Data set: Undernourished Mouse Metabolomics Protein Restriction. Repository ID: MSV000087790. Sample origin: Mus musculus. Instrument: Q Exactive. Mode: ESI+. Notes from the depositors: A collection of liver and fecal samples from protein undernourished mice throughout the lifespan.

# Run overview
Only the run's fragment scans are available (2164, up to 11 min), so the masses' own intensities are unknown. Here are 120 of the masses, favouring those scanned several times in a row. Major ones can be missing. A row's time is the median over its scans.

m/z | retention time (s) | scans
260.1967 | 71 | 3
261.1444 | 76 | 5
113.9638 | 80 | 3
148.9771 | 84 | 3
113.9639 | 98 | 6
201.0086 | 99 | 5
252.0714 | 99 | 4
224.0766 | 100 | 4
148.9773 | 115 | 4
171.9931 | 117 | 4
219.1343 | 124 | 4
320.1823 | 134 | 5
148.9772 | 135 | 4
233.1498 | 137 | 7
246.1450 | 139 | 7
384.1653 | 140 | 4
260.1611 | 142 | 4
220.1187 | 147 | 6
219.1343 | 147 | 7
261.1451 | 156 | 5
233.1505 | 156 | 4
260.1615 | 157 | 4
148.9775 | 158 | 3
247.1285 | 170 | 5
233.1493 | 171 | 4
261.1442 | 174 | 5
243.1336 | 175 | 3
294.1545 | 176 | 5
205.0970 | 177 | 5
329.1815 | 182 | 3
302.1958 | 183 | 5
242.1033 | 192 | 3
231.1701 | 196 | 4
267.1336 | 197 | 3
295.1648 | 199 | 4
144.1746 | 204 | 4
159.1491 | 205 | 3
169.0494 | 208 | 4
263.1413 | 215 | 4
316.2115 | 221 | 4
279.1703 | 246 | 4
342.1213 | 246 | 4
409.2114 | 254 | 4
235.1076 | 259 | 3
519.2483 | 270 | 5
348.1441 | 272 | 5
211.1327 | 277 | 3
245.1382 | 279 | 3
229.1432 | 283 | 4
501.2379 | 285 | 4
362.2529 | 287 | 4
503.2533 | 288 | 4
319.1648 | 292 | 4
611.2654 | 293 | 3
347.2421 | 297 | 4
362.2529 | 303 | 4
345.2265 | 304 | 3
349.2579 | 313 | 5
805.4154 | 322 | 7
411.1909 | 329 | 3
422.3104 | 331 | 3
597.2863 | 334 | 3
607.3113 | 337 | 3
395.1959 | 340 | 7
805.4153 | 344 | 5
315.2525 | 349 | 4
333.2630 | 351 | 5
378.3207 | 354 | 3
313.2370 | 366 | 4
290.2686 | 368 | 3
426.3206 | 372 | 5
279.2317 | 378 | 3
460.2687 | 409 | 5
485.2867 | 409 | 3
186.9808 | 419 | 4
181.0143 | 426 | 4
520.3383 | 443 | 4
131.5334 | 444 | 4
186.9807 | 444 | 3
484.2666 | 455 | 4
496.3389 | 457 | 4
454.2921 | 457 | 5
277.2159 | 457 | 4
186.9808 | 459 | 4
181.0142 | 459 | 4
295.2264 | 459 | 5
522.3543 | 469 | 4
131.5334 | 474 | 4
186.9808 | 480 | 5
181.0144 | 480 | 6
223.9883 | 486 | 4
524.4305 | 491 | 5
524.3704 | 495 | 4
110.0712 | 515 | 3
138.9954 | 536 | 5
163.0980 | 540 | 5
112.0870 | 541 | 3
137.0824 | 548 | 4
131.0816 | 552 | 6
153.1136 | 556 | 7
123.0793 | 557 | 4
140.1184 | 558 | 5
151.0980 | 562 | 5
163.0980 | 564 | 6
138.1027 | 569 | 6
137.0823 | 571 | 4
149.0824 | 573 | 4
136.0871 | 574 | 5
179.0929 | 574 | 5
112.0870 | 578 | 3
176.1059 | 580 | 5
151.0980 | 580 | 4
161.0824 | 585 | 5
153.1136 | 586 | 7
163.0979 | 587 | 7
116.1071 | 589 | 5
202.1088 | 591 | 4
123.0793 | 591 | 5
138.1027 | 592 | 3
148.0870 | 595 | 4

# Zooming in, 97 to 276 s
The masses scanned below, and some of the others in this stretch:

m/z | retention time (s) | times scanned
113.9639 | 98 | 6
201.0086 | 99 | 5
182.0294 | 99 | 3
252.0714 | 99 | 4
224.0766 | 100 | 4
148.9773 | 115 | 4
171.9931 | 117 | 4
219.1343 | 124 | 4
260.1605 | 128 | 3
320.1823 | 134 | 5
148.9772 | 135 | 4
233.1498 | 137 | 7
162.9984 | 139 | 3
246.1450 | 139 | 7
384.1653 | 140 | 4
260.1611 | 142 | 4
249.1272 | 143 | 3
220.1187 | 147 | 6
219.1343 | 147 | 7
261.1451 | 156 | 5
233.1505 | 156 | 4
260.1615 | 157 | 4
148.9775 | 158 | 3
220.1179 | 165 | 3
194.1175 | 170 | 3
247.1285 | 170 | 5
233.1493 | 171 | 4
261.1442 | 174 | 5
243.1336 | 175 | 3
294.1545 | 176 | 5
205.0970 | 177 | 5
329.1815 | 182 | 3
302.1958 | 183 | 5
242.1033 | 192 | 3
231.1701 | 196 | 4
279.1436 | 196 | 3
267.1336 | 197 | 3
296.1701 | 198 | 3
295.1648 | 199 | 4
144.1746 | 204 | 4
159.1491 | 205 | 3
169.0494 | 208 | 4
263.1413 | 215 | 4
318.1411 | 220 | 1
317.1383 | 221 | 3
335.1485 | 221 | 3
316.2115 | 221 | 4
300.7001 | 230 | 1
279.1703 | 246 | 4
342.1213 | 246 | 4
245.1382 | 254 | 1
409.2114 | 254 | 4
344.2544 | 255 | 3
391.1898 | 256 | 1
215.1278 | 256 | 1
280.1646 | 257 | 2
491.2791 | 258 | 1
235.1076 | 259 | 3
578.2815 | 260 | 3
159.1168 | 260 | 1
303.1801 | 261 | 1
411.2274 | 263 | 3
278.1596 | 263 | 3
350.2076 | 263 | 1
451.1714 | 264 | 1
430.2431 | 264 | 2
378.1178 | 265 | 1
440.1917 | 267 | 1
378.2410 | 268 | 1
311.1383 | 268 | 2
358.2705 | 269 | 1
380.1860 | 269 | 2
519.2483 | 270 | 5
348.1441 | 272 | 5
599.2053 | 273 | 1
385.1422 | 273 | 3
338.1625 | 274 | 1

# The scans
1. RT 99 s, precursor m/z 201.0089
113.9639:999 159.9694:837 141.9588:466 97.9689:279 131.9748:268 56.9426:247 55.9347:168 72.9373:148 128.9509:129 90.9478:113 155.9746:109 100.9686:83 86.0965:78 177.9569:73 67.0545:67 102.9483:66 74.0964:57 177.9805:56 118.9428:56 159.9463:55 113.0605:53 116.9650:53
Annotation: Reads as inorganic or metal-containing ion. Confidence 0.80.

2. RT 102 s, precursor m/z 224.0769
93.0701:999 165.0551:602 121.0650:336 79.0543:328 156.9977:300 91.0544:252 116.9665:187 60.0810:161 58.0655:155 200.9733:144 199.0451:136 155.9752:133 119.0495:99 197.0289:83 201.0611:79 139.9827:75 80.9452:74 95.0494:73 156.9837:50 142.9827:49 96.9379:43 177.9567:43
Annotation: By mass alone: 60.0810 C3H10N+, 58.0655 C3H8N+.

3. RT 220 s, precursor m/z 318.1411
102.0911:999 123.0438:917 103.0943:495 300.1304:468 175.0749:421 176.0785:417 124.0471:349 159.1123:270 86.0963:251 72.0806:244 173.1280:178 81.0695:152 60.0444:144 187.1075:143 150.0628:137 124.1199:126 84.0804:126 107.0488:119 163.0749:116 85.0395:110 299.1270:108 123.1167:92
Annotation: Mass differences fit H2O to 300.1304. By mass alone: 159.1123 C7H15N2O2+, 123.1167 C9H15+, 123.0438 C7H7O2+, 107.0488 C7H7O+, 102.0911 C5H12NO+, 86.0963 C5H12N+, 85.0395 C3H5N2O+, 84.0804 C5H10N+, 81.0695 C6H9+, 72.0806 C4H10N+, 60.0444 C2H6NO+. Often a marker: 86.0963 (leucine or isoleucine immonium); isomers are possible.

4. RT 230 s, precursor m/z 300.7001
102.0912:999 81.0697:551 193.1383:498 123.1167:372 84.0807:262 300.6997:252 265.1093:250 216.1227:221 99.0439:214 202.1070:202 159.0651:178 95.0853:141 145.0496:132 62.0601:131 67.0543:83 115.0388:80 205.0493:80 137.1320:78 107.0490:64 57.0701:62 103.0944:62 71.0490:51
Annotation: By mass alone: 99.0439 C5H7O2+, 95.0853 C7H11+, 84.0807 C5H10N+, 81.0697 C6H9+, 71.0490 C4H7O+, 67.0543 C5H7+, 62.0601 C2H8NO+, 57.0701 C4H9+. Often a marker: 84.0807 (lysine or pipecolate immonium); isomers are possible.

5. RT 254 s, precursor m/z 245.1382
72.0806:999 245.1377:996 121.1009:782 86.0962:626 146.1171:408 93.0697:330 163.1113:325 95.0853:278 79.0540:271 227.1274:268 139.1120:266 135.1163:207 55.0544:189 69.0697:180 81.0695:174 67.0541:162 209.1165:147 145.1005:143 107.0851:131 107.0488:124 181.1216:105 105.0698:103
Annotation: Mass differences fit H2O to 227.1274, 2 H2O to 209.1165, CH2O2 + H2O to 181.1216. By mass alone: 139.1120 C9H15O+, 135.1163 C10H15+, 121.1009 C9H13+, 107.0851 C8H11+, 95.0853 C7H11+, 93.0697 C7H9+, 86.0962 C5H12N+, 81.0695 C6H9+, 79.0540 C6H7+, 72.0806 C4H10N+, 69.0697 C5H9+, 67.0541 C5H7+, 55.0544 C4H7+. Often a marker: 86.0962 (leucine or isoleucine immonium); isomers are possible.

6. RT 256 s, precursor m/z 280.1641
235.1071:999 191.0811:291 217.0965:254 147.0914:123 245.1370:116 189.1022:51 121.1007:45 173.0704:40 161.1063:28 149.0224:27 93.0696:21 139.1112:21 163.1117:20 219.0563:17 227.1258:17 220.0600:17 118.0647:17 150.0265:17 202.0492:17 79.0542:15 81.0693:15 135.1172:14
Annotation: Best ion formula, uncertain: C14H22N3O3+. Confidence 0.86.
Peak formulas, by exact mass:
121.1007 C9H13+
147.0914 C9H11N2+
189.1022 C11H13N2O+ loss of C3H9NO2
191.0811 C10H11N2O2+ loss of C4H11NO
217.0965 C12H13N2O2+
235.1071 C12H15N2O3+ loss of C2H7N

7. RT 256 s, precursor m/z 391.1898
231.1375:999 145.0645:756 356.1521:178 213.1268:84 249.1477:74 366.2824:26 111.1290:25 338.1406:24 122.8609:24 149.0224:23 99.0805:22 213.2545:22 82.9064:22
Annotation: Mass differences fit H2O + NH3 to 356.1521. Candidate ion formulas, none certain: C17H31N2O6S+, score 0.26.

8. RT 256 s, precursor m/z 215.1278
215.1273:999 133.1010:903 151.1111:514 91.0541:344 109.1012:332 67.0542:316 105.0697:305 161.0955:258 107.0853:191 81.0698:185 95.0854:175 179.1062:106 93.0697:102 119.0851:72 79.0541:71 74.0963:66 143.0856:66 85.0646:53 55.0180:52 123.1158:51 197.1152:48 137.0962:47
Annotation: A weak lead: FA 11:2;O2, C11H18O4, [M+H]+. Confidence 0.60.
Peak formulas, by exact mass:
55.0180 C3H3O+
67.0542 C5H7+
79.0541 C6H7+
81.0698 C6H9+
85.0646 C5H9O+
91.0541 C7H7+
93.0697 C7H9+
95.0854 C7H11+
105.0697 C8H9+
107.0853 C8H11+
109.1012 C8H13+
119.0851 C9H11+
123.1158 C9H15+ loss of C2H4O4
133.1010 C10H13+
137.0962 C9H13O+ loss of C2H6O3
143.0856 C11H11+
151.1111 C10H15O+ loss of CH2O2 + H2O
161.0955 C11H13O+ loss of 3 H2O
179.1062 C11H15O2+ loss of 2 H2O
215.1273 precursor

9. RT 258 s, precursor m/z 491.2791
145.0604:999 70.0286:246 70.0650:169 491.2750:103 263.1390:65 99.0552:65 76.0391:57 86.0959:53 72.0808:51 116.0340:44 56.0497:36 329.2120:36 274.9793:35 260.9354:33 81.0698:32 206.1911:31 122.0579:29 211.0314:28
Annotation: By mass alone: 145.0604 C5H9N2O3+, 99.0552 C4H7N2O+, 86.0959 C5H12N+, 76.0391 C2H6NO2+, 72.0808 C4H10N+, 70.0650 C4H8N+, 70.0286 C3H4NO+. Often a marker: 70.0650 (proline immonium); isomers are possible.

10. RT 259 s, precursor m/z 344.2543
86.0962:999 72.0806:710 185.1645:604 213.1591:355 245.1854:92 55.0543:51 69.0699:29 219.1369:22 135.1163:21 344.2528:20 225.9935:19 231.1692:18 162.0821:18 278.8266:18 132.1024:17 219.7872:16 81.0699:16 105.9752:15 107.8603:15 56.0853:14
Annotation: Ion C17H34N3O4+, likely [M+H]+ of C17H33N3O4; structure open. Confidence 0.98. Class: Polypeptides.
Chance of each structure for C17H33N3O4 [M+H]+:
Val-Ile-Ile, CCC(C)C(NC(=O)C(NC(=O)C(N)C(C)C)C(C)CC)C(=O)O 0.06
Val-Ile-Leu, CCC(C)C(NC(=O)C(N)C(C)C)C(=O)NC(CC(C)C)C(=O)O 0.04
Val-Leu-Ile, CCC(C)C(NC(=O)C(CC(C)C)NC(=O)C(N)C(C)C)C(=O)O 0.03
other 0.87
Peak formulas, by exact mass:
55.0543 C4H7+
72.0806 C4H10N+
86.0962 C5H12N+
185.1645 C10H21N2O+
213.1591 C11H21N2O2+
245.1854 C12H25N2O3+ loss of C5H9NO
344.2528 precursor

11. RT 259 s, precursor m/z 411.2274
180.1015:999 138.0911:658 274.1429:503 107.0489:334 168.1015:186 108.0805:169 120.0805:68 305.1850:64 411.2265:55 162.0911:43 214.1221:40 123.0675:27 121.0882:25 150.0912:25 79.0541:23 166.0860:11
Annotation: Ion C24H31N2O4+, likely [M+H]+ of C24H30N2O4; structure open. Confidence 0.89.
Peak formulas, by exact mass:
107.0489 C7H7O+
108.0805 C7H10N+
120.0805 C8H10N+
138.0911 C8H12NO+
162.0911 C10H12NO+
168.1015 C9H14NO2+
180.1015 C10H14NO2+
214.1221 C14H16NO+
274.1429 C16H20NO3+
305.1850 C17H25N2O3+
411.2265 precursor

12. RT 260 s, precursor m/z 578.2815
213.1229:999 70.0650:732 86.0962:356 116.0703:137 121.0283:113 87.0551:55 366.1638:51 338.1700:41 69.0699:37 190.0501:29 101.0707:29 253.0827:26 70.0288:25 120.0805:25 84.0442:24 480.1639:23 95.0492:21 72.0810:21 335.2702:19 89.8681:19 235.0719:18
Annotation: Best ion formula, uncertain: C27H40N5O9+. Confidence 0.66.
Peak formulas, by exact mass:
70.0650 C4H8N+
86.0962 C5H12N+
87.0551 C3H7N2O+
116.0703 C5H10NO2+
121.0283 C7H5O2+
213.1229 C10H17N2O3+
338.1700 C16H24N3O5+
366.1638 C17H24N3O6+

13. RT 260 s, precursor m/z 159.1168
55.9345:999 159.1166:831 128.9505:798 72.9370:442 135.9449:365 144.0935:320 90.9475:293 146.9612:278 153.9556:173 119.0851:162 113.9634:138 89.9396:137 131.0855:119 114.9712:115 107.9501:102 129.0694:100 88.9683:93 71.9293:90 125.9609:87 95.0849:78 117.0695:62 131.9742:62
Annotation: Best ion formula, uncertain: C12H15+. This scan alone may not settle the call. Much of the strong signal is not assigned to this ion.

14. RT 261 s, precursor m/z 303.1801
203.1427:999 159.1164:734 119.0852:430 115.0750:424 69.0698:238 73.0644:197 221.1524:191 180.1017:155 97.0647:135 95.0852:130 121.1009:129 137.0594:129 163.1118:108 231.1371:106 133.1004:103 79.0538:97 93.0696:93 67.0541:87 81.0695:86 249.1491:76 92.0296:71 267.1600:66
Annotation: Ion C15H27O6+, likely [M+H]+ of C15H26O6; structure open. Confidence 0.73.
Peak formulas, by exact mass:
67.0541 C5H7+
69.0698 C5H9+
73.0644 C4H9O+
79.0538 C6H7+
81.0695 C6H9+
93.0696 C7H9+
95.0852 C7H11+
97.0647 C6H9O+
115.0750 C6H11O2+
119.0852 C9H11+
121.1009 C9H13+
133.1004 C10H13+
137.0594 C8H9O2+
159.1164 C12H15+
163.1118 C11H15O+
203.1427 C14H19O+
221.1524 C14H21O2+
231.1371 C15H19O2+
249.1491 C15H21O3+ loss of 3 H2O

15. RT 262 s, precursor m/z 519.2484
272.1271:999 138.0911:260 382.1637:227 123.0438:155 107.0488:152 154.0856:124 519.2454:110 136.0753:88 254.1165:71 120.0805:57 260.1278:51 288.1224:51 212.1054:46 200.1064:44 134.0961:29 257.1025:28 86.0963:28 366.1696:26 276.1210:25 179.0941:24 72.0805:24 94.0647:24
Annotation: Best ion formula, uncertain: C30H35N2O6+. Confidence 0.66.
Peak formulas, by exact mass:
107.0488 C7H7O+
120.0805 C8H10N+
123.0438 C7H7O2+
136.0753 C8H10NO+
138.0911 C8H12NO+
154.0856 C8H12NO2+
200.1064 C13H14NO+
254.1165 C16H16NO2+
260.1278 C15H18NO3+
272.1271 C16H18NO3+
288.1224 C16H18NO4+
382.1637 C22H24NO5+
519.2454 precursor

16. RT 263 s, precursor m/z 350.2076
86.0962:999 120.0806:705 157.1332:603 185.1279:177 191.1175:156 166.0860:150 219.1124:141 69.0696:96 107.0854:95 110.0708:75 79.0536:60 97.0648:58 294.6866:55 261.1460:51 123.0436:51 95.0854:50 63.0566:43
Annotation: Likely Ile-Ala-Phe, CCC(C)C(N)C(=O)NC(C)C(=O)NC(Cc1ccccc1)C(=O)O or a close isomer (C18H27N3O4, [M+H]+). Confidence 0.71. Class: Polypeptides.
Peak formulas, by exact mass:
69.0696 C5H9+
79.0536 C6H7+
86.0962 C5H12N+
95.0854 C7H11+
97.0648 C6H9O+
107.0854 C8H11+
110.0708 C5H8N3+
120.0806 C8H10N+
123.0436 C7H7O2+
157.1332 C8H17N2O+
166.0860 C9H12NO2+
185.1279 C9H17N2O2+
191.1175 C11H15N2O+
219.1124 C12H15N2O2+

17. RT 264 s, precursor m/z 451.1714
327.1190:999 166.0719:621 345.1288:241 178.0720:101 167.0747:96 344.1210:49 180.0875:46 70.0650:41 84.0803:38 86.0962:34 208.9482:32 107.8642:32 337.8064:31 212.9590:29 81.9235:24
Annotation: Best ion formula, uncertain: C21H32KO8+. Another ion of the same compound would help confirm this. Confidence 0.69.
Peak formulas, by exact mass:
327.1190 C14H24KO6+
345.1288 C14H26KO7+

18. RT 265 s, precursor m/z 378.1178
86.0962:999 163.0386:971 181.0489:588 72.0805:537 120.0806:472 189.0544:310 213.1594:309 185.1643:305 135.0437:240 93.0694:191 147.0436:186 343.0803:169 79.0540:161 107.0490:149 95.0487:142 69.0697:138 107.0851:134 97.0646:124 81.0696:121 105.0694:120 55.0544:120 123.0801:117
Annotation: Best ion formula, uncertain: C18H20NO8+. This scan alone may not settle the call. Confidence 0.78.
Peak formulas, by exact mass:
55.0544 C4H7+
69.0697 C5H9+
79.0540 C6H7+
81.0696 C6H9+
93.0694 C7H9+
95.0487 C6H7O+
97.0646 C6H9O+
105.0694 C8H9+
107.0490 C7H7O+
107.0851 C8H11+
123.0801 C8H11O+
135.0437 C8H7O2+
147.0436 C9H7O2+
163.0386 C9H7O3+
181.0489 C9H9O4+
189.0544 C11H9O3+
343.0803 C18H15O7+ loss of H2O + NH3

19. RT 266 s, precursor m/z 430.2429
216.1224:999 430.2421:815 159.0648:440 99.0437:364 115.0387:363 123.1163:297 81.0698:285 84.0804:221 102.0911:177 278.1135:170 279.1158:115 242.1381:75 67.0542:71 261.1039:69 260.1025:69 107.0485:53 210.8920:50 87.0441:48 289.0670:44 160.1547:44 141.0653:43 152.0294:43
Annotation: Likely COC(=O)CCC(=O)OCCN1C(C)(C)CC(OC(=O)CCC(=O)OC)CC1(C)C (C21H35NO8, [M+H]+). Confidence 0.75.
Chance of each structure for C21H35NO8 [M+H]+:
COC(=O)CCC(=O)OCCN1C(C)(C)CC(OC(=O)CCC(=O)OC)CC1(C)C 0.75
other 0.25
Peak formulas, by exact mass:
67.0542 C5H7+
81.0698 C6H9+
84.0804 C5H10N+ tetrahydropyridinium (piperidine type)
87.0441 C4H7O2+
99.0437 C5H7O2+
102.0911 C5H12NO+
107.0485 C7H7O+
115.0387 C5H7O3+
123.1163 C9H15+
159.0648 C7H11O4+
216.1224 C10H18NO4+
242.1381 C12H20NO4+
430.2421 precursor

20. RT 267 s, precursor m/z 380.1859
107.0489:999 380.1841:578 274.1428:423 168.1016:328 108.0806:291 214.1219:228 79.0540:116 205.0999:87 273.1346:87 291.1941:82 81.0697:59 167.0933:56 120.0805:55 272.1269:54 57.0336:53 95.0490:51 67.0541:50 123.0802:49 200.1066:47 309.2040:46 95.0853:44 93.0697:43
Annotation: Candidate ion formulas, none certain: C23H26NO4+, score 0.88. Top candidate: [M+H]+ of C23H25NO4. Assuming C23H26NO4+: fragment formulas: 274.1428 C16H20NO3+, 272.1269 C16H18NO3+, 214.1219 C14H16NO+, 205.0999 C16H13+, 200.1066 C13H14NO+, 168.1016 C9H14NO2+, 123.0802 C8H11O+, 120.0805 C8H10N+, 108.0806 C7H10N+, 107.0489 C7H7O+, 95.0853 C7H11+, 95.0490 C6H7O+, 93.0697 C7H9+, 81.0697 C6H9+, 79.0540 C6H7+, 67.0541 C5H7+, 57.0336 C3H5O+.

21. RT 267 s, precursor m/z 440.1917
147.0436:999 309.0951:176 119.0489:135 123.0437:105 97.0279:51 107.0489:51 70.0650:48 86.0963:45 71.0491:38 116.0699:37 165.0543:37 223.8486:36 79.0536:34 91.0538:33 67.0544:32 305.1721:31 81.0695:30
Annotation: Best ion formula, uncertain: C21H30NO9+. Confidence 0.66.
Peak formulas, by exact mass:
97.0279 C5H5O2+
107.0489 C7H7O+
119.0489 C8H7O+
123.0437 C7H7O2+
147.0436 C9H7O2+
309.0951 C15H17O7+

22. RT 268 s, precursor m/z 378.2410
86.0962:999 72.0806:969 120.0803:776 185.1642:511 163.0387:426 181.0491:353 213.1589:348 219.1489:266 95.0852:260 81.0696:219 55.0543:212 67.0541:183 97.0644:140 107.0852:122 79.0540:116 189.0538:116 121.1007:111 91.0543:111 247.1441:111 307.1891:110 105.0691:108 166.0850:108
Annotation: By mass alone: 121.1007 C9H13+, 120.0803 C8H10N+, 107.0852 C8H11+, 105.0691 C8H9+, 95.0852 C7H11+, 91.0543 C7H7+, 86.0962 C5H12N+, 81.0696 C6H9+, 79.0540 C6H7+, 72.0806 C4H10N+, 67.0541 C5H7+, 55.0543 C4H7+. Often a marker: 120.0803 (phenylalanine immonium), 86.0962 (leucine or isoleucine immonium); isomers are possible. Candidate ion formulas, none certain: C18H37NO5P+, score 0.14; C17H36N3O4S+, score 0.10.

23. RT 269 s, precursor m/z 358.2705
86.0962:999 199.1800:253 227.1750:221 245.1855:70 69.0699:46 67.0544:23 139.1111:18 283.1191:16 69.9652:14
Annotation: Ion C18H36N3O4+, likely [M+H]+ of C18H35N3O4; structure open. Confidence 0.98.
Chance of each structure for C18H35N3O4 [M+H]+:
Leu-leu-leu, CC(C)CC(N)C(=O)NC(CC(C)C)C(=O)NC(CC(C)C)C(=O)O 0.15
Ile-Ile-Ile, CCC(C)C(N)C(=O)NC(C(=O)NC(C(=O)O)C(C)CC)C(C)CC 0.04
other 0.81
Peak formulas, by exact mass:
69.0699 C5H9+
86.0962 C5H12N+
199.1800 C11H23N2O+
227.1750 C12H23N2O2+
245.1855 C12H25N2O3+

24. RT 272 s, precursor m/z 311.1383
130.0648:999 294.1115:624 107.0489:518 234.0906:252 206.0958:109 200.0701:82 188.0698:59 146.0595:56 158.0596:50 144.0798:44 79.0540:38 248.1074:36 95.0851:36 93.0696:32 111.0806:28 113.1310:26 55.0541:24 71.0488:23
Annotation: [M+H]+ of C18H18N2O3; a weak lead is O=C(O)C(Cc1c[nH]c2ccccc12)NCc1ccc(O)cc1 or something close to it. Confidence 0.52.
Chance of each structure for C18H18N2O3 [M+H]+:
O=C(O)C(Cc1c[nH]c2ccccc12)NCc1ccc(O)cc1 0.31
other 0.69
Peak formulas, by exact mass:
107.0489 C7H7O+
130.0648 C9H8N+
144.0798 C10H10N+
146.0595 C9H8NO+
158.0596 C10H8NO+
188.0698 C11H10NO2+
200.0701 C12H10NO2+
206.0958 C15H12N+
234.0906 C16H12NO+ loss of C2H7NO2
294.1115 C18H16NO3+ loss of NH3

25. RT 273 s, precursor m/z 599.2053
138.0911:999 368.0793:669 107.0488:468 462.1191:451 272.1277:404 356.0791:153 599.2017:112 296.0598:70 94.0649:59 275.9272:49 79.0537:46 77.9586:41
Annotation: By mass alone: 138.0911 C8H12NO+, 107.0488 C7H7O+, 94.0649 C6H8N+. Candidate ion formulas, none certain: C30H35N2O9S+, score 0.28.

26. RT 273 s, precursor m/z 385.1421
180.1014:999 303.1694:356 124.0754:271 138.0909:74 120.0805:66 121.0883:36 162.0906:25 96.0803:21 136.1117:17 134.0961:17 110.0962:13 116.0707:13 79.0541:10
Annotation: Candidate ion formulas, none certain: C17H25N2O6S+, score 0.74. Top candidate: [M+H]+ of C17H24N2O6S. Assuming C17H25N2O6S+: fragments: 303.1694 C17H23N2O3+, 180.1014 C10H14NO2+, 138.0909 C8H12NO+, 124.0754 C7H10NO+, 120.0805 C8H10N+.

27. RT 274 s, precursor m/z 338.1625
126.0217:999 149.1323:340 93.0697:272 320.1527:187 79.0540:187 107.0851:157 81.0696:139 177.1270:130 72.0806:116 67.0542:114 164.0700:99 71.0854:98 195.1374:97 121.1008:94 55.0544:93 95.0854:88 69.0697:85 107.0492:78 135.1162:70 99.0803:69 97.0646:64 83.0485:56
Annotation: Ion C14H28NO6S+, likely [M+H]+ of C14H27NO6S; structure open. Confidence 0.73.
Peak formulas, by exact mass:
55.0544 C4H7+
67.0542 C5H7+
69.0697 C5H9+
71.0854 C5H11+
72.0806 C4H10N+
79.0540 C6H7+
81.0696 C6H9+
83.0485 C5H7O+
93.0697 C7H9+
95.0854 C7H11+
97.0646 C6H9O+
99.0803 C6H11O+
107.0492 C7H7O+
107.0851 C8H11+
121.1008 C9H13+
126.0217 C2H8NO3S+
135.1162 C10H15+
149.1323 C11H17+
164.0700 C9H10NO2+
177.1270 C12H17O+
195.1374 C12H19O2+
320.1527 C14H26NO5S+ loss of H2O

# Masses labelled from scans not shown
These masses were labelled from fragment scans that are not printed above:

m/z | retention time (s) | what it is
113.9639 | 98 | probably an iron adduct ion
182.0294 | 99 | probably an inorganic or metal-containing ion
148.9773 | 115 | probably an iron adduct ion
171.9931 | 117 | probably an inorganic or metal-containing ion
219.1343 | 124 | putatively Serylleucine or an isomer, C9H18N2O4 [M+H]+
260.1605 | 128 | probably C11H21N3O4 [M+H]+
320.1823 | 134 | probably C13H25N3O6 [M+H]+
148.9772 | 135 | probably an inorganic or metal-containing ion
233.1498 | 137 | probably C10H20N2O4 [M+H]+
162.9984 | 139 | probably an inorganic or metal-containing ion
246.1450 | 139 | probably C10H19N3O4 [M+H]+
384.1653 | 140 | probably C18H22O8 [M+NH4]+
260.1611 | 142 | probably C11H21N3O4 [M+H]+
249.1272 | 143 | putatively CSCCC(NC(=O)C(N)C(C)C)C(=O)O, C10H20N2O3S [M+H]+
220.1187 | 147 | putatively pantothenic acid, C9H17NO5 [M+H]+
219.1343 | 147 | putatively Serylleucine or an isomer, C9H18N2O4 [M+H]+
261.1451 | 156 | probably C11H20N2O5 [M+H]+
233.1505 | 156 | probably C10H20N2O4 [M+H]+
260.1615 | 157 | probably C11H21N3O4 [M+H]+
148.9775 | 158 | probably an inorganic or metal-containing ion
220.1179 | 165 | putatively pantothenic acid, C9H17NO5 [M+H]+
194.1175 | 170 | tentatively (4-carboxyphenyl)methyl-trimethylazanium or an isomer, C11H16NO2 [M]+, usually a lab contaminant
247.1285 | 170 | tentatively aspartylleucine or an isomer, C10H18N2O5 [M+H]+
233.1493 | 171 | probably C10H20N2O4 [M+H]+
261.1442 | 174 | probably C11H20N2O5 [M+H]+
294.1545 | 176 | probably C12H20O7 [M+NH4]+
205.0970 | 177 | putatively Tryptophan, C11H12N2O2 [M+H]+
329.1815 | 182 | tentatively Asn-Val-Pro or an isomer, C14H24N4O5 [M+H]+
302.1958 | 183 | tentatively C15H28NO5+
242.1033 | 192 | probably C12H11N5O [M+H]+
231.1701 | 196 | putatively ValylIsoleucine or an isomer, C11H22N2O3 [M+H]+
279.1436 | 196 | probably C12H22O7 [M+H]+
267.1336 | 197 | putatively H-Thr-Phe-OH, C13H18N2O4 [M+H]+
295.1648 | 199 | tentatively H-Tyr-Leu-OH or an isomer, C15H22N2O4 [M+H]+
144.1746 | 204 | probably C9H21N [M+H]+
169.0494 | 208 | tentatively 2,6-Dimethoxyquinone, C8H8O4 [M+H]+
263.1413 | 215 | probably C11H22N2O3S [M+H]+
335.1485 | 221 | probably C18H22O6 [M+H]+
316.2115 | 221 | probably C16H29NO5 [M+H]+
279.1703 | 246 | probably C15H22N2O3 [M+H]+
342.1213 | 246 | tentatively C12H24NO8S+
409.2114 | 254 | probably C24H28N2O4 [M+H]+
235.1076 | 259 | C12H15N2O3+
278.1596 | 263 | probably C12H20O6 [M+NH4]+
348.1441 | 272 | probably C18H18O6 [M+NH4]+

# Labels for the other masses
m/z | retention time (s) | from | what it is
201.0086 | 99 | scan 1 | probably an inorganic or metal-containing ion
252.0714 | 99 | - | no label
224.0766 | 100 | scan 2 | no label
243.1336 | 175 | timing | probably [M+H-H2O]+ of the molecule that gives 261.1442 (C11H20N2O5)
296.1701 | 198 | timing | probably [M+NH4]+ of the molecule that gives 279.1436 (C12H22O7)
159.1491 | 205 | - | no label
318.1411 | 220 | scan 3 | no label
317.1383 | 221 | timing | probably [M+H-H2O]+ of the molecule that gives 335.1485 (C18H22O6)
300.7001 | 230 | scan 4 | no label
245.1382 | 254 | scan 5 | no label
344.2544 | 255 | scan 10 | probably C17H33N3O4 [M+H]+
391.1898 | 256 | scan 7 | no label
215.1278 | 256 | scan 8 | tentatively FA 11:2;O2, C11H18O4 [M+H]+
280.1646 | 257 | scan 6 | tentatively C14H22N3O3+
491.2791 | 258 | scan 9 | no label
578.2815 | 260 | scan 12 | tentatively C27H40N5O9+
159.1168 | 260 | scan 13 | tentatively C12H15+ (the spectrum may be mixed)
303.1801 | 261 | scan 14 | probably C15H26O6 [M+H]+
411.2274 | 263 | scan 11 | probably C24H30N2O4 [M+H]+
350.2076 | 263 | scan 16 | likely Ile-Ala-Phe or an isomer, C18H27N3O4 [M+H]+
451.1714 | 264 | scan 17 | tentatively C21H32KO8+
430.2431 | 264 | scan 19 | likely COC(=O)CCC(=O)OCCN1C(C)(C)CC(OC(=O)CCC(=O)OC)CC1(C)C, C21H35NO8 [M+H]+, usually a lab contaminant
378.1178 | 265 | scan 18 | tentatively C18H20NO8+
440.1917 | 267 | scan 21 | tentatively C21H30NO9+
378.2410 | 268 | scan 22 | no label
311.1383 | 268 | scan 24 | tentatively O=C(O)C(Cc1c[nH]c2ccccc12)NCc1ccc(O)cc1 or an isomer, C18H18N2O3 [M+H]+
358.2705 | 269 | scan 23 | probably C18H35N3O4 [M+H]+
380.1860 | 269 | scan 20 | no label
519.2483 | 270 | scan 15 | tentatively C30H35N2O6+
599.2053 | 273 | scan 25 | no label
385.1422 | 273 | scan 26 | no label
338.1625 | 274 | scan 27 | probably C14H27NO6S [M+H]+

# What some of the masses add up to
- At 174 s, 2 masses probably come from one molecule, C11H20N2O5: 261.1442 [M+H]+ and 243.1336 [M+H-H2O]+.
- At 196 s, 2 masses probably come from one molecule, C12H22O7: 279.1436 [M+H]+ and 296.1701 [M+NH4]+.
- At 221 s, 2 masses probably come from one molecule, C18H22O6: 335.1485 [M+H]+ and 317.1383 [M+H-H2O]+.